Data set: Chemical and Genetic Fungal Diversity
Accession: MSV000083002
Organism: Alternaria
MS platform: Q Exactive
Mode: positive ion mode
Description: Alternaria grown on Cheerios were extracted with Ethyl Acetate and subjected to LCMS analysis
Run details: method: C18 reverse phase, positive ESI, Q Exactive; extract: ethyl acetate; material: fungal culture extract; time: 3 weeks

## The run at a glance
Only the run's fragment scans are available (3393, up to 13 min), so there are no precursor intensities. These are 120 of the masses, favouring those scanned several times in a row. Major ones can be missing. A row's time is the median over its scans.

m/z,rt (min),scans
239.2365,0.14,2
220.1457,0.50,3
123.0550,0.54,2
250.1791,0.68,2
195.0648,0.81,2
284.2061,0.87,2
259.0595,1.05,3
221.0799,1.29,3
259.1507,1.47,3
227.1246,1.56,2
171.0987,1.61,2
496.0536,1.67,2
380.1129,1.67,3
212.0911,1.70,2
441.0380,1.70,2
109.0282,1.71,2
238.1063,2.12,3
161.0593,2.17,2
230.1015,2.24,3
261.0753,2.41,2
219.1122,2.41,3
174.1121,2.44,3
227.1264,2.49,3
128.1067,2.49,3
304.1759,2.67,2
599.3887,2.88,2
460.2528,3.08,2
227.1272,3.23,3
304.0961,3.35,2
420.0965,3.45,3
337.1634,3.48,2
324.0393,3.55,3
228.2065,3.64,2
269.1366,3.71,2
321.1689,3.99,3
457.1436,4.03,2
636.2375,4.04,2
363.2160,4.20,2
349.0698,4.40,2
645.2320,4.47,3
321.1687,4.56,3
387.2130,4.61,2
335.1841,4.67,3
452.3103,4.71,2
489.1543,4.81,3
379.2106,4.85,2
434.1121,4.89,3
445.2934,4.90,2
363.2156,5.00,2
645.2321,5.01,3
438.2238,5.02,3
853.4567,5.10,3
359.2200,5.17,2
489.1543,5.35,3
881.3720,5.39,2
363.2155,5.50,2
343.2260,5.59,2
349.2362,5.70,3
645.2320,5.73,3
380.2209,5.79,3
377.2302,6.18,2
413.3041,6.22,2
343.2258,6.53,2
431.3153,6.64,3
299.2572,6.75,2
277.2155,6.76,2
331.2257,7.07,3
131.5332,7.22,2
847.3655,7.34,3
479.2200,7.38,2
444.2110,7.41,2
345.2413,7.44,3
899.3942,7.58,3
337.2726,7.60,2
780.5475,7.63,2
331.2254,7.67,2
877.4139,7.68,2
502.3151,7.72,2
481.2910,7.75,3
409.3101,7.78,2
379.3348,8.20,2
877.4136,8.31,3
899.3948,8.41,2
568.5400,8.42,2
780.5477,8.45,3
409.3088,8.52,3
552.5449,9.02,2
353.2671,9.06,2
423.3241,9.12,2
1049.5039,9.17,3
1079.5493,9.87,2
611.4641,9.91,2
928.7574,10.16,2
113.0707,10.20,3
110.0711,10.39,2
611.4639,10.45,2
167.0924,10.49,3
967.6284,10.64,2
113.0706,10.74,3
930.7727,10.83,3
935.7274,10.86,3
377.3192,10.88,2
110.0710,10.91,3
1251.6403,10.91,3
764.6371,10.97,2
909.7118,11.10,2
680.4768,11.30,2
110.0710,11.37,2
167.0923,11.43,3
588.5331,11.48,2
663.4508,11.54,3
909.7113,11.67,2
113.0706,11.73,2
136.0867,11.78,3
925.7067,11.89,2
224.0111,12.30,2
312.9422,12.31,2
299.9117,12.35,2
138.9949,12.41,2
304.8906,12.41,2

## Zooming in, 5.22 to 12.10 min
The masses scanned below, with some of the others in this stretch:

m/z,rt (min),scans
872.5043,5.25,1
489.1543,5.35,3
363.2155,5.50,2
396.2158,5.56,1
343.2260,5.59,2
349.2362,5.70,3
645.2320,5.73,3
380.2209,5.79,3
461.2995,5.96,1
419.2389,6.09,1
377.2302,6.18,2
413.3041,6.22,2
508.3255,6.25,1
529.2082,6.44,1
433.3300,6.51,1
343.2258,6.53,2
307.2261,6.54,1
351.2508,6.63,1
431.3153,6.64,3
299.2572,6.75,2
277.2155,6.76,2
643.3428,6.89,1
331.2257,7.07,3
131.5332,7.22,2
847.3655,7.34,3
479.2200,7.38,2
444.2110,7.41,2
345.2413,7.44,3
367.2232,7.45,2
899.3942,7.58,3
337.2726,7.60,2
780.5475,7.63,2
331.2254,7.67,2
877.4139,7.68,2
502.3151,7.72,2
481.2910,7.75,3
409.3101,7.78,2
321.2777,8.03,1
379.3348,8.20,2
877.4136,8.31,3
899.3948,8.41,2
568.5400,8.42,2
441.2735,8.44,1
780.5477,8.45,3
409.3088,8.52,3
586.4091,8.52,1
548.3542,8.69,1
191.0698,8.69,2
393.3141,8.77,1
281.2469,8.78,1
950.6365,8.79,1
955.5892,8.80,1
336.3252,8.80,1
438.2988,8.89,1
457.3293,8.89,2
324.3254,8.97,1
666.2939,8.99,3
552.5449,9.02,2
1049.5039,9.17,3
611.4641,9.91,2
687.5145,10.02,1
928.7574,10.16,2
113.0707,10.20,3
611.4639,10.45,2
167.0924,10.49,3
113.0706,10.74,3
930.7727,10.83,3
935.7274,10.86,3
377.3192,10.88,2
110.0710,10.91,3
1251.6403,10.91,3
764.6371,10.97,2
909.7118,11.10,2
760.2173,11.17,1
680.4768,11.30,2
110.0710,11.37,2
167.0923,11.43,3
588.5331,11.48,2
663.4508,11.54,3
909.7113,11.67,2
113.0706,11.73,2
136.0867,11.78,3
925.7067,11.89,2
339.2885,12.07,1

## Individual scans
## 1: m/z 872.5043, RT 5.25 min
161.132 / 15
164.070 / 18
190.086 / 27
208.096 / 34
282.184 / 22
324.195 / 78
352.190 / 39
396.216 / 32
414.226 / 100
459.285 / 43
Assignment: Tentative composition C50H70N3O10+. This ion alone may not settle the call. Estimated probability 0.55.
Assigned peaks:
- 161.132 = C12H17+
- 164.070 = C9H10NO2+
- 190.086 = C11H12NO2+
- 208.096 = C11H14NO3+
- 282.184 = C19H24NO+
- 324.195 = C21H26NO2+
- 352.190 = C22H26NO3+
- 396.216 = C24H30NO4+
- 414.226 = C24H32NO5+
- 459.285 = C26H39N2O5+

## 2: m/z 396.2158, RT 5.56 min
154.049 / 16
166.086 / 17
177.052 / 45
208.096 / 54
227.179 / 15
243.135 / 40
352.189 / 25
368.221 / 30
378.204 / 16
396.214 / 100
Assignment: Ion formula C24H30NO4+; adduct and structure open. This scan alone may not settle the call. Estimated probability 0.94.
Assigned peaks:
- 154.049 = C7H8NO3+
- 166.086 = C9H12NO2+
- 208.096 = C11H14NO3+ loss of C13H16O
- 227.179 = C17H23+ loss of C7H7NO4
- 352.189 = C22H26NO3+ loss of C2H4O
- 368.221 = C23H30NO3+ loss of CO
- 378.204 = C24H28NO3+ loss of H2O
- 396.214 = C24H30NO4+ precursor

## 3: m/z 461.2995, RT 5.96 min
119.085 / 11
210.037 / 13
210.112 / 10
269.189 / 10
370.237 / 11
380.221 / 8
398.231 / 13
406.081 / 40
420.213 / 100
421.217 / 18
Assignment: Mass differences fit C3H9NO2 to 370.237. Fragments with one fitting formula: 119.085 C9H11+. No formula scored well. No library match.

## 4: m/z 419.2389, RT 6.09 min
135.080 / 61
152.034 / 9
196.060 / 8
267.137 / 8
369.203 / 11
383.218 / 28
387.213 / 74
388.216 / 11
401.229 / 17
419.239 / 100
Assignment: Likely formula C22H36O6 ([M+Na]+, ion C22H36NaO6+). Estimated probability 0.94.
Assigned peaks:
- 135.080 = C9H11O+
- 387.213 = C21H32NaO5+ loss of CH4O
- 401.229 = C22H34NaO5+ loss of H2O
- 419.239 = C22H36NaO6+ precursor

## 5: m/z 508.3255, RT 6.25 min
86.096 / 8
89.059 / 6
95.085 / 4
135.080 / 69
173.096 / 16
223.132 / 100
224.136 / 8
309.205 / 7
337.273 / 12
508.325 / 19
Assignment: Likely formula C28H42O7 ([M+NH4]+, ion C28H46NO7+). Estimated probability 0.99.
Possible structures for C28H42O7 [M+NH4]+ (probability):
- CCCCOCCOCC(O)COc1ccc(C(C)(C)c2ccc(OCC(O)COC)cc2)cc1: 0.49
- something else: 0.51
Assigned peaks:
- 135.080 = C9H11O+
- 173.096 = C12H13O+
- 223.132 = C13H19O3+
- 309.205 = C18H29O4+ loss of C10H17NO3
- 337.273 = C21H37O3+ loss of C7H9NO4
- 508.325 = C28H46NO7+ precursor

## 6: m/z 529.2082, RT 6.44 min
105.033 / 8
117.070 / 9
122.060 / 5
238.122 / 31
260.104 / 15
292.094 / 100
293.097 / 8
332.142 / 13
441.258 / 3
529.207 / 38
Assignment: Level 3: C32H30N2O4 | [M+Na]+ | Asperphenamate or isomer | O=C(NC(COC(=O)C(Cc1ccccc1)NC(=O)c1ccccc1)Cc1ccccc1)c1ccccc1.
Assigned peaks:
- 105.033 = C7H5O+
- 117.070 = C9H9+
- 122.060 = C7H8NO+
- 238.122 = C16H16NO+
- 260.104 = C16H15NNaO+
- 292.094 = C16H15NNaO3+
- 529.207 = C32H30N2NaO4+ precursor

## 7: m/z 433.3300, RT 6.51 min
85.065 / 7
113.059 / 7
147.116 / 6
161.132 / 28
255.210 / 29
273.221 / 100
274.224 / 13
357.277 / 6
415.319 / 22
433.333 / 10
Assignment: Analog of Tigogenin (CC1CCC2(OC1)OC1CC3C4CCC5CC(O)CCC5(C)C4CCC3(C)C1C2C); mass difference +15.9949, +O. (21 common, 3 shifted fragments) So [M+H]+ of C27H44O4. The formula is firmer than the structure.
Assigned peaks:
- 85.065 = C5H9O+
- 147.116 = C11H15+
- 161.132 = C12H17+
- 255.210 = C19H27+ loss of C8H18O4
- 273.221 = C19H29O+ loss of C8H16O3
- 433.333 = C27H45O4+ precursor

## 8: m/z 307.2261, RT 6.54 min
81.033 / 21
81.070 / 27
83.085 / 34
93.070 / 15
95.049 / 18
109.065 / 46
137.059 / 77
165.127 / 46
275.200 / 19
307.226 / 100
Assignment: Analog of FA 18:4; mass difference +30.0106, +CH2O. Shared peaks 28, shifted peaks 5. So [M+H]+ of C19H30O3. Treat the relationship as a lead only.
Assigned peaks:
- 81.033 = C5H5O+
- 81.070 = C6H9+
- 83.085 = C6H11+
- 93.070 = C7H9+
- 95.049 = C6H7O+
- 109.065 = C7H9O+ loss of C12H22O2
- 165.127 = C11H17O+ loss of C8H14O2
- 307.226 = C19H31O3+ precursor

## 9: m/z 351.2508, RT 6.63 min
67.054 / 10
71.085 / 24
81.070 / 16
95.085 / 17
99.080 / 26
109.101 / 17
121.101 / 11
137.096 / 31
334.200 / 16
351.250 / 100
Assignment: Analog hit: FA 18:3;O | [M+H]+ | delta +56.0262 | +C3H4O. (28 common, 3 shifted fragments) Likely C21H34O4, observed as [M+H]+. The scaffold is a hypothesis.
Assigned peaks:
- 67.054 = C5H7+
- 71.085 = C5H11+
- 81.070 = C6H9+
- 95.085 = C7H11+
- 99.080 = C6H11O+
- 109.101 = C8H13+
- 121.101 = C9H13+
- 137.096 = C9H13O+
- 351.250 = C21H35O4+ precursor

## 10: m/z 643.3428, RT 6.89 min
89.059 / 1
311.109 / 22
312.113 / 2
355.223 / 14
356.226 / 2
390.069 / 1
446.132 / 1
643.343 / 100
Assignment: Likely formula C34H52O10 ([M+Na]+, ion C34H52NaO10+). Estimated probability 0.98.
Assigned peaks:
- 311.109 = C13H20NaO7+
- 355.223 = C21H32NaO3+
- 643.343 = C34H52NaO10+ precursor

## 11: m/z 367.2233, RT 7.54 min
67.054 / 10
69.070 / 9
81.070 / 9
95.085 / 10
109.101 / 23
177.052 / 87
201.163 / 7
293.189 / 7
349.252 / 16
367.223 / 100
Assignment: Likely formula C22H32O3 ([M+Na]+, ion C22H32NaO3+). Estimated probability 0.92.
Possible structures for C22H32O3 [M+Na]+ (probability):
- Tricycloalternarene 5b, COC1CCC2=C(CC3C(C(C)=CCC=C(C)C)CCC3(C)O2)C1=O: 0.08
- Tricycloalternarene 4a, COC1CCC(=O)C2=C1OC1(C)CC=C(C(C)CCC=C(C)C)C1C2: 0.04
- something else: 0.88
Assigned peaks:
- 67.054 = C5H7+
- 69.070 = C5H9+
- 81.070 = C6H9+
- 95.085 = C7H11+
- 109.101 = C8H13+
- 177.052 = C8H10NaO3+ loss of C14H22
- 201.163 = C15H21+ loss of C7H11NaO3
- 293.189 = C21H25O+
- 367.223 = C22H32NaO3+ precursor

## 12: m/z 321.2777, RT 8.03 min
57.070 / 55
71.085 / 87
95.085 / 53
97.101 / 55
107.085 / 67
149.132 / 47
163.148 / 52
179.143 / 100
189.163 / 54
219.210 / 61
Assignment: Ion formula C21H37O2+; adduct and structure open. Estimated probability 0.99.
Assigned peaks:
- 57.070 = C4H9+
- 71.085 = C5H11+
- 95.085 = C7H11+
- 97.101 = C7H13+
- 107.085 = C8H11+
- 149.132 = C11H17+ loss of C10H20O2
- 163.148 = C12H19+ loss of C9H18O2
- 179.143 = C12H19O+ loss of C9H18O
- 189.163 = C14H21+ loss of C7H16O2
- 219.210 = C16H27+ loss of C5H10O2

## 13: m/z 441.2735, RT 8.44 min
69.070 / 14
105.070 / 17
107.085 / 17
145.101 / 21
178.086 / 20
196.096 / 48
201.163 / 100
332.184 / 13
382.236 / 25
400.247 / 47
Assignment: Ion formula C26H37N2O4+; adduct and structure open. This ion alone may not settle the call. Estimated probability 0.92.
Assigned peaks:
- 69.070 = C5H9+
- 105.070 = C8H9+
- 107.085 = C8H11+
- 145.101 = C11H13+
- 178.086 = C10H12NO2+
- 196.096 = C10H14NO3+
- 201.163 = C15H21+
- 332.184 = C19H26NO4+ loss of C7H11N
- 382.236 = C24H32NO3+ loss of C2H5NO
- 400.247 = C24H34NO4+ loss of C2H3N

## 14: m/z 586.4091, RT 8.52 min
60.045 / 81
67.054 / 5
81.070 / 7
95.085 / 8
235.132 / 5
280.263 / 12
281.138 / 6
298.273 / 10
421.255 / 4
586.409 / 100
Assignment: Ion formula C35H56NO6+; adduct and structure open. Estimated probability 0.93.
Assigned peaks:
- 60.045 = C2H6NO+
- 67.054 = C5H7+
- 81.070 = C6H9+
- 95.085 = C7H11+
- 235.132 = C14H19O3+
- 280.263 = C18H34NO+
- 281.138 = C15H21O5+
- 298.273 = C18H36NO2+
- 586.409 = C35H56NO6+ precursor

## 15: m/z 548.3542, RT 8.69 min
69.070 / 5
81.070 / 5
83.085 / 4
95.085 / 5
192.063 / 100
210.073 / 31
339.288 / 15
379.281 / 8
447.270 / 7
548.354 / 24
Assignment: Likely formula C29H51NO7 ([M+Na]+, ion C29H51NNaO7+). Estimated probability 0.94.
Assigned peaks:
- 69.070 = C5H9+
- 81.070 = C6H9+
- 83.085 = C6H11+
- 95.085 = C7H11+
- 192.063 = C8H11NNaO3+
- 210.073 = C8H13NNaO4+
- 339.288 = C21H39O3+
- 379.281 = C21H40NaO4+ loss of C8H11NO3
- 447.270 = C24H40NaO6+ loss of C5H11NO
- 548.354 = C29H51NNaO7+ precursor

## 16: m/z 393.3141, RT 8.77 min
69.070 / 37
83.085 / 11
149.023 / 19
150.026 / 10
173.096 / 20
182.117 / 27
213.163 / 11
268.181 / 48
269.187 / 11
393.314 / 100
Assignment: [M+H]+ of C28H40O; best candidate, uncertain: Ergosta-4,6,8(14),22-tetraen-3-one, CC(C)C(C)C=CC(C)C1CCC2=C3C=CC4=CC(=O)CCC4(C)C3CCC21C. Estimated probability 0.63.
Possible structures for C28H40O [M+H]+ (probability):
- Ergosta-4,6,8(14),22-tetraen-3-one, CC(C)C(C)C=CC(C)C1CCC2=C3C=CC4=CC(=O)CCC4(C)C3CCC21C: 0.63
- something else: 0.37
Assigned peaks:
- 69.070 = C5H9+
- 83.085 = C6H11+
- 173.096 = C12H13O+
- 213.163 = C16H21+ loss of C12H20O
- 268.181 = C19H24O+•
- 393.314 = C28H41O+ precursor

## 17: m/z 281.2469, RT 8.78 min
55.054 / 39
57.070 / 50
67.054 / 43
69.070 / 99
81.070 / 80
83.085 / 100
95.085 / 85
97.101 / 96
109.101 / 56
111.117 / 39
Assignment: Fragments with one fitting formula: 111.117 C8H15+, 109.101 C8H13+, 97.101 C7H13+, 95.085 C7H11+, 83.085 C6H11+, 81.070 C6H9+, 69.070 C5H9+, 67.054 C5H7+, 57.070 C4H9+, 55.054 C4H7+. No formula scored well. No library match.

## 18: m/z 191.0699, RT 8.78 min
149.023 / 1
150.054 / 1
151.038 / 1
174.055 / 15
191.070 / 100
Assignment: Probably not a sample metabolite as such: calcium adduct ion, CaC5H15N2O3+. This scan alone may not settle the call. Estimated probability 0.73.

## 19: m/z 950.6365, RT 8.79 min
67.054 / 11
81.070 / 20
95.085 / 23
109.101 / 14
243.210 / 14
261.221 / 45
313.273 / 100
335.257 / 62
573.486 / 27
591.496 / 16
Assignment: Fragments with one fitting formula: 109.101 C8H13+, 95.085 C7H11+, 81.070 C6H9+, 67.054 C5H7+. No formula scored well. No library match.

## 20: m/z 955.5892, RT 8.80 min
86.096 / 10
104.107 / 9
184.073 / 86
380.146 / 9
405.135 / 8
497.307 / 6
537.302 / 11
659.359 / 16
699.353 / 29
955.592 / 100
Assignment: Fragments with one fitting formula: 104.107 C5H14NO+, 86.096 C5H12N+. No formula scored well. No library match.

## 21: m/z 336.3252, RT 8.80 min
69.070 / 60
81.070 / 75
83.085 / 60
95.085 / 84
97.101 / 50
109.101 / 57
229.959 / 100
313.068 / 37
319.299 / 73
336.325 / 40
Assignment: Ion formula C22H42NO+; adduct and structure open. Estimated probability 0.99.
Assigned peaks:
- 69.070 = C5H9+
- 81.070 = C6H9+
- 83.085 = C6H11+
- 95.085 = C7H11+
- 97.101 = C7H13+
- 109.101 = C8H13+
- 319.299 = C22H39O+ loss of NH3
- 336.325 = C22H42NO+ precursor

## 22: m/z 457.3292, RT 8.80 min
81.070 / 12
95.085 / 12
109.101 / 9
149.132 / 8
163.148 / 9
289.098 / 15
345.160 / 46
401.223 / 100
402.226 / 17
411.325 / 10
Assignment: Tentative composition C29H45O4+. Much of the strong signal is not assigned to this ion.

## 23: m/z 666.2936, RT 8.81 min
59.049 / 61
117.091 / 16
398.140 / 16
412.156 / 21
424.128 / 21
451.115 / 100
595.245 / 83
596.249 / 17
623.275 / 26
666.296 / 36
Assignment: Fragments with one fitting formula: 117.091 C6H13O2+, 59.049 C3H7O+. No formula scored well. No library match.

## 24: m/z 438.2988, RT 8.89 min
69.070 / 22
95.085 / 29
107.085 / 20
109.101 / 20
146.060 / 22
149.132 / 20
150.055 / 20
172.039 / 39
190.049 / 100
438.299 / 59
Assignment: Likely formula C28H39NO3 ([M+H]+, ion C28H40NO3+). Estimated probability 0.91.
Assigned peaks:
- 69.070 = C5H9+
- 95.085 = C7H11+
- 107.085 = C8H11+
- 109.101 = C8H13+
- 146.060 = C9H8NO+
- 149.132 = C11H17+
- 150.055 = C8H8NO2+
- 172.039 = C10H6NO2+
- 190.049 = C10H8NO3+
- 438.299 = C28H40NO3+ precursor

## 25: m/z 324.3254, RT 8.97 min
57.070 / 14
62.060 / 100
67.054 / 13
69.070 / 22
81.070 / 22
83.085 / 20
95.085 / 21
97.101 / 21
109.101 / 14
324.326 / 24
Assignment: Ion formula C21H42NO+; adduct and structure open. Estimated probability 0.99.
Assigned peaks:
- 57.070 = C4H9+
- 62.060 = C2H8NO+
- 67.054 = C5H7+
- 69.070 = C5H9+
- 81.070 = C6H9+
- 83.085 = C6H11+
- 95.085 = C7H11+
- 97.101 = C7H13+
- 109.101 = C8H13+
- 324.326 = C21H42NO+ precursor

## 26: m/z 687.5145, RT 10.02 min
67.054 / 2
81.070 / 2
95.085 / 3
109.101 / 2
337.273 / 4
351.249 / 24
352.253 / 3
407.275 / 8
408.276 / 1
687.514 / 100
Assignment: Likely formula C40H72O7 ([M+Na]+, ion C40H72NaO7+). This ion alone may not settle the call. Estimated probability 0.91.
Assigned peaks:
- 67.054 = C5H7+
- 81.070 = C6H9+
- 95.085 = C7H11+
- 109.101 = C8H13+
- 337.273 = C21H37O3+
- 351.249 = C19H36NaO4+
- 407.275 = C22H40NaO5+
- 687.514 = C40H72NaO7+ precursor

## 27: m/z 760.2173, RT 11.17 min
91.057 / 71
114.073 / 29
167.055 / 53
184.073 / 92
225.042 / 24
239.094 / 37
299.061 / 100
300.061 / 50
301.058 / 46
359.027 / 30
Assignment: Likely siloxane background ion. Estimated probability 0.95.

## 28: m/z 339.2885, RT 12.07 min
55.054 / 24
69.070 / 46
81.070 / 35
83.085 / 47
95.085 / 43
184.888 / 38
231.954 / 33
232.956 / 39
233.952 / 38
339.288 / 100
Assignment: Ion formula C21H39O3+; adduct and structure open. Estimated probability 0.99.
Assigned peaks:
- 55.054 = C4H7+
- 69.070 = C5H9+
- 81.070 = C6H9+
- 83.085 = C6H11+
- 95.085 = C7H11+
- 339.288 = C21H39O3+ precursor

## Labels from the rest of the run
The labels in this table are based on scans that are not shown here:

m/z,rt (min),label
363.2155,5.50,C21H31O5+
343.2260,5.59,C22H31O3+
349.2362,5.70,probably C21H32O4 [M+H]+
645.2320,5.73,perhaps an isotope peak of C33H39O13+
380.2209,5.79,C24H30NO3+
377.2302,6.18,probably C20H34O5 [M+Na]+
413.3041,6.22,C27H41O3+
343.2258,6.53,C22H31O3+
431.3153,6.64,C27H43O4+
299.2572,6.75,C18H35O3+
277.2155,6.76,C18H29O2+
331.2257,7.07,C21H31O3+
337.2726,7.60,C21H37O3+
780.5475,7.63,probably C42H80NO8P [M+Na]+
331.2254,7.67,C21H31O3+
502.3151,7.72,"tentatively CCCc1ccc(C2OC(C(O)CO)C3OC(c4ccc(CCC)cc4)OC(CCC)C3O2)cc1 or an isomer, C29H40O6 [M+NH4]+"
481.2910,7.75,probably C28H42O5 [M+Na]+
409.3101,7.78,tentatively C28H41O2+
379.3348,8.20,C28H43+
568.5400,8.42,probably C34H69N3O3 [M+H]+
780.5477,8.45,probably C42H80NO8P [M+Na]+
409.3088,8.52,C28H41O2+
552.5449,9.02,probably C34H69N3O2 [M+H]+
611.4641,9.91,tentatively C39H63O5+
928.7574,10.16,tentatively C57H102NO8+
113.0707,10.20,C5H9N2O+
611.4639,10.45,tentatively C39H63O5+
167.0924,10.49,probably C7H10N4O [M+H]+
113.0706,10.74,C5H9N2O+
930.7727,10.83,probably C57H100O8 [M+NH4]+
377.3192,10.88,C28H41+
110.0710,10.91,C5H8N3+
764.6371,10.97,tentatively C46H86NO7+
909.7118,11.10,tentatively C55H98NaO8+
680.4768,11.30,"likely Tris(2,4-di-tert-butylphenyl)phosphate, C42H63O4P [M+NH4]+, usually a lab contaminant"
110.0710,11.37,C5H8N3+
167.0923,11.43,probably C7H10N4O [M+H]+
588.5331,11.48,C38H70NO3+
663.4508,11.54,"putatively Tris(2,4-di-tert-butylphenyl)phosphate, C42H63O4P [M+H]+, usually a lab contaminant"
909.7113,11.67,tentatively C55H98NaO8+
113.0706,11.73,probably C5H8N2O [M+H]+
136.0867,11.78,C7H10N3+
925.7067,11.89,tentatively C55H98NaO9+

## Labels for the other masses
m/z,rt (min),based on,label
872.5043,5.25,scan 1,tentatively C50H70N3O10+
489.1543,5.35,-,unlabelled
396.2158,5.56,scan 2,probably C24H30NO4+
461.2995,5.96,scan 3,unlabelled
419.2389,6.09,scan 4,probably C22H36O6 [M+Na]+
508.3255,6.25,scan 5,probably C28H42O7 [M+NH4]+
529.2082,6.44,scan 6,"tentatively Asperphenamate or an isomer, C32H30N2O4 [M+Na]+"
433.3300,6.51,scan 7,probably C27H44O4 [M+H]+
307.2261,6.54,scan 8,probably C19H30O3 [M+H]+
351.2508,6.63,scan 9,probably C21H34O4 [M+H]+
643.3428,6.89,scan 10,probably C34H52O10 [M+Na]+
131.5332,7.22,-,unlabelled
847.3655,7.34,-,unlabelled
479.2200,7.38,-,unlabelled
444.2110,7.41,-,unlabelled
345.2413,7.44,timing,probably [M+H]+ of the molecule that gives 367.2232 (C22H32O3)
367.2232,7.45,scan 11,probably C22H32O3 [M+Na]+
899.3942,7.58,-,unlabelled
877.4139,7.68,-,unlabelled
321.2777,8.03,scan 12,C21H37O2+
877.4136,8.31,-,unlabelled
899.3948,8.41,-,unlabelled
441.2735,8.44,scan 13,probably C26H37N2O4+
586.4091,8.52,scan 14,C35H56NO6+
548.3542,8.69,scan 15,probably C29H51NO7 [M+Na]+
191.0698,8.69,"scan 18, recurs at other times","probably a calcium adduct ion (perhaps background, or a peak's tail)"
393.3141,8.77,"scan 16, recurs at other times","tentatively Ergosta-4,6,8(14),22-tetraen-3-one, C28H40O [M+H]+ (perhaps background, or a peak's tail)"
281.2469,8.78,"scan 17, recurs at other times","unlabelled (perhaps background, or a peak's tail)"
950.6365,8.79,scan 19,unlabelled
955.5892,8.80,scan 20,unlabelled
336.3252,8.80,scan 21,C22H42NO+
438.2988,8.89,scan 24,probably C28H39NO3 [M+H]+
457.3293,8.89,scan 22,tentatively C29H45O4+ (the spectrum may be mixed)
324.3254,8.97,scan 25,C21H42NO+
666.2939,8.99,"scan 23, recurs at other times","unlabelled (perhaps background, or a peak's tail)"
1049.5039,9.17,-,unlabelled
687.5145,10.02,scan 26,probably C40H72O7 [M+Na]+
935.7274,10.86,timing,probably [M+Na]+ of the molecule that gives 930.7727 (C57H100O8)
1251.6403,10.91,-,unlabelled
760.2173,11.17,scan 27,probably a siloxane background ion
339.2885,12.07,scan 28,C21H39O3+

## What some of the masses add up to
- At 7.45 min, 2 masses probably come from one molecule, C22H32O3: 367.2232 [M+Na]+ and 345.2413 [M+H]+.
- At 10.83 min, 2 masses probably come from one molecule, C57H100O8: 930.7727 [M+NH4]+ and 935.7274 [M+Na]+.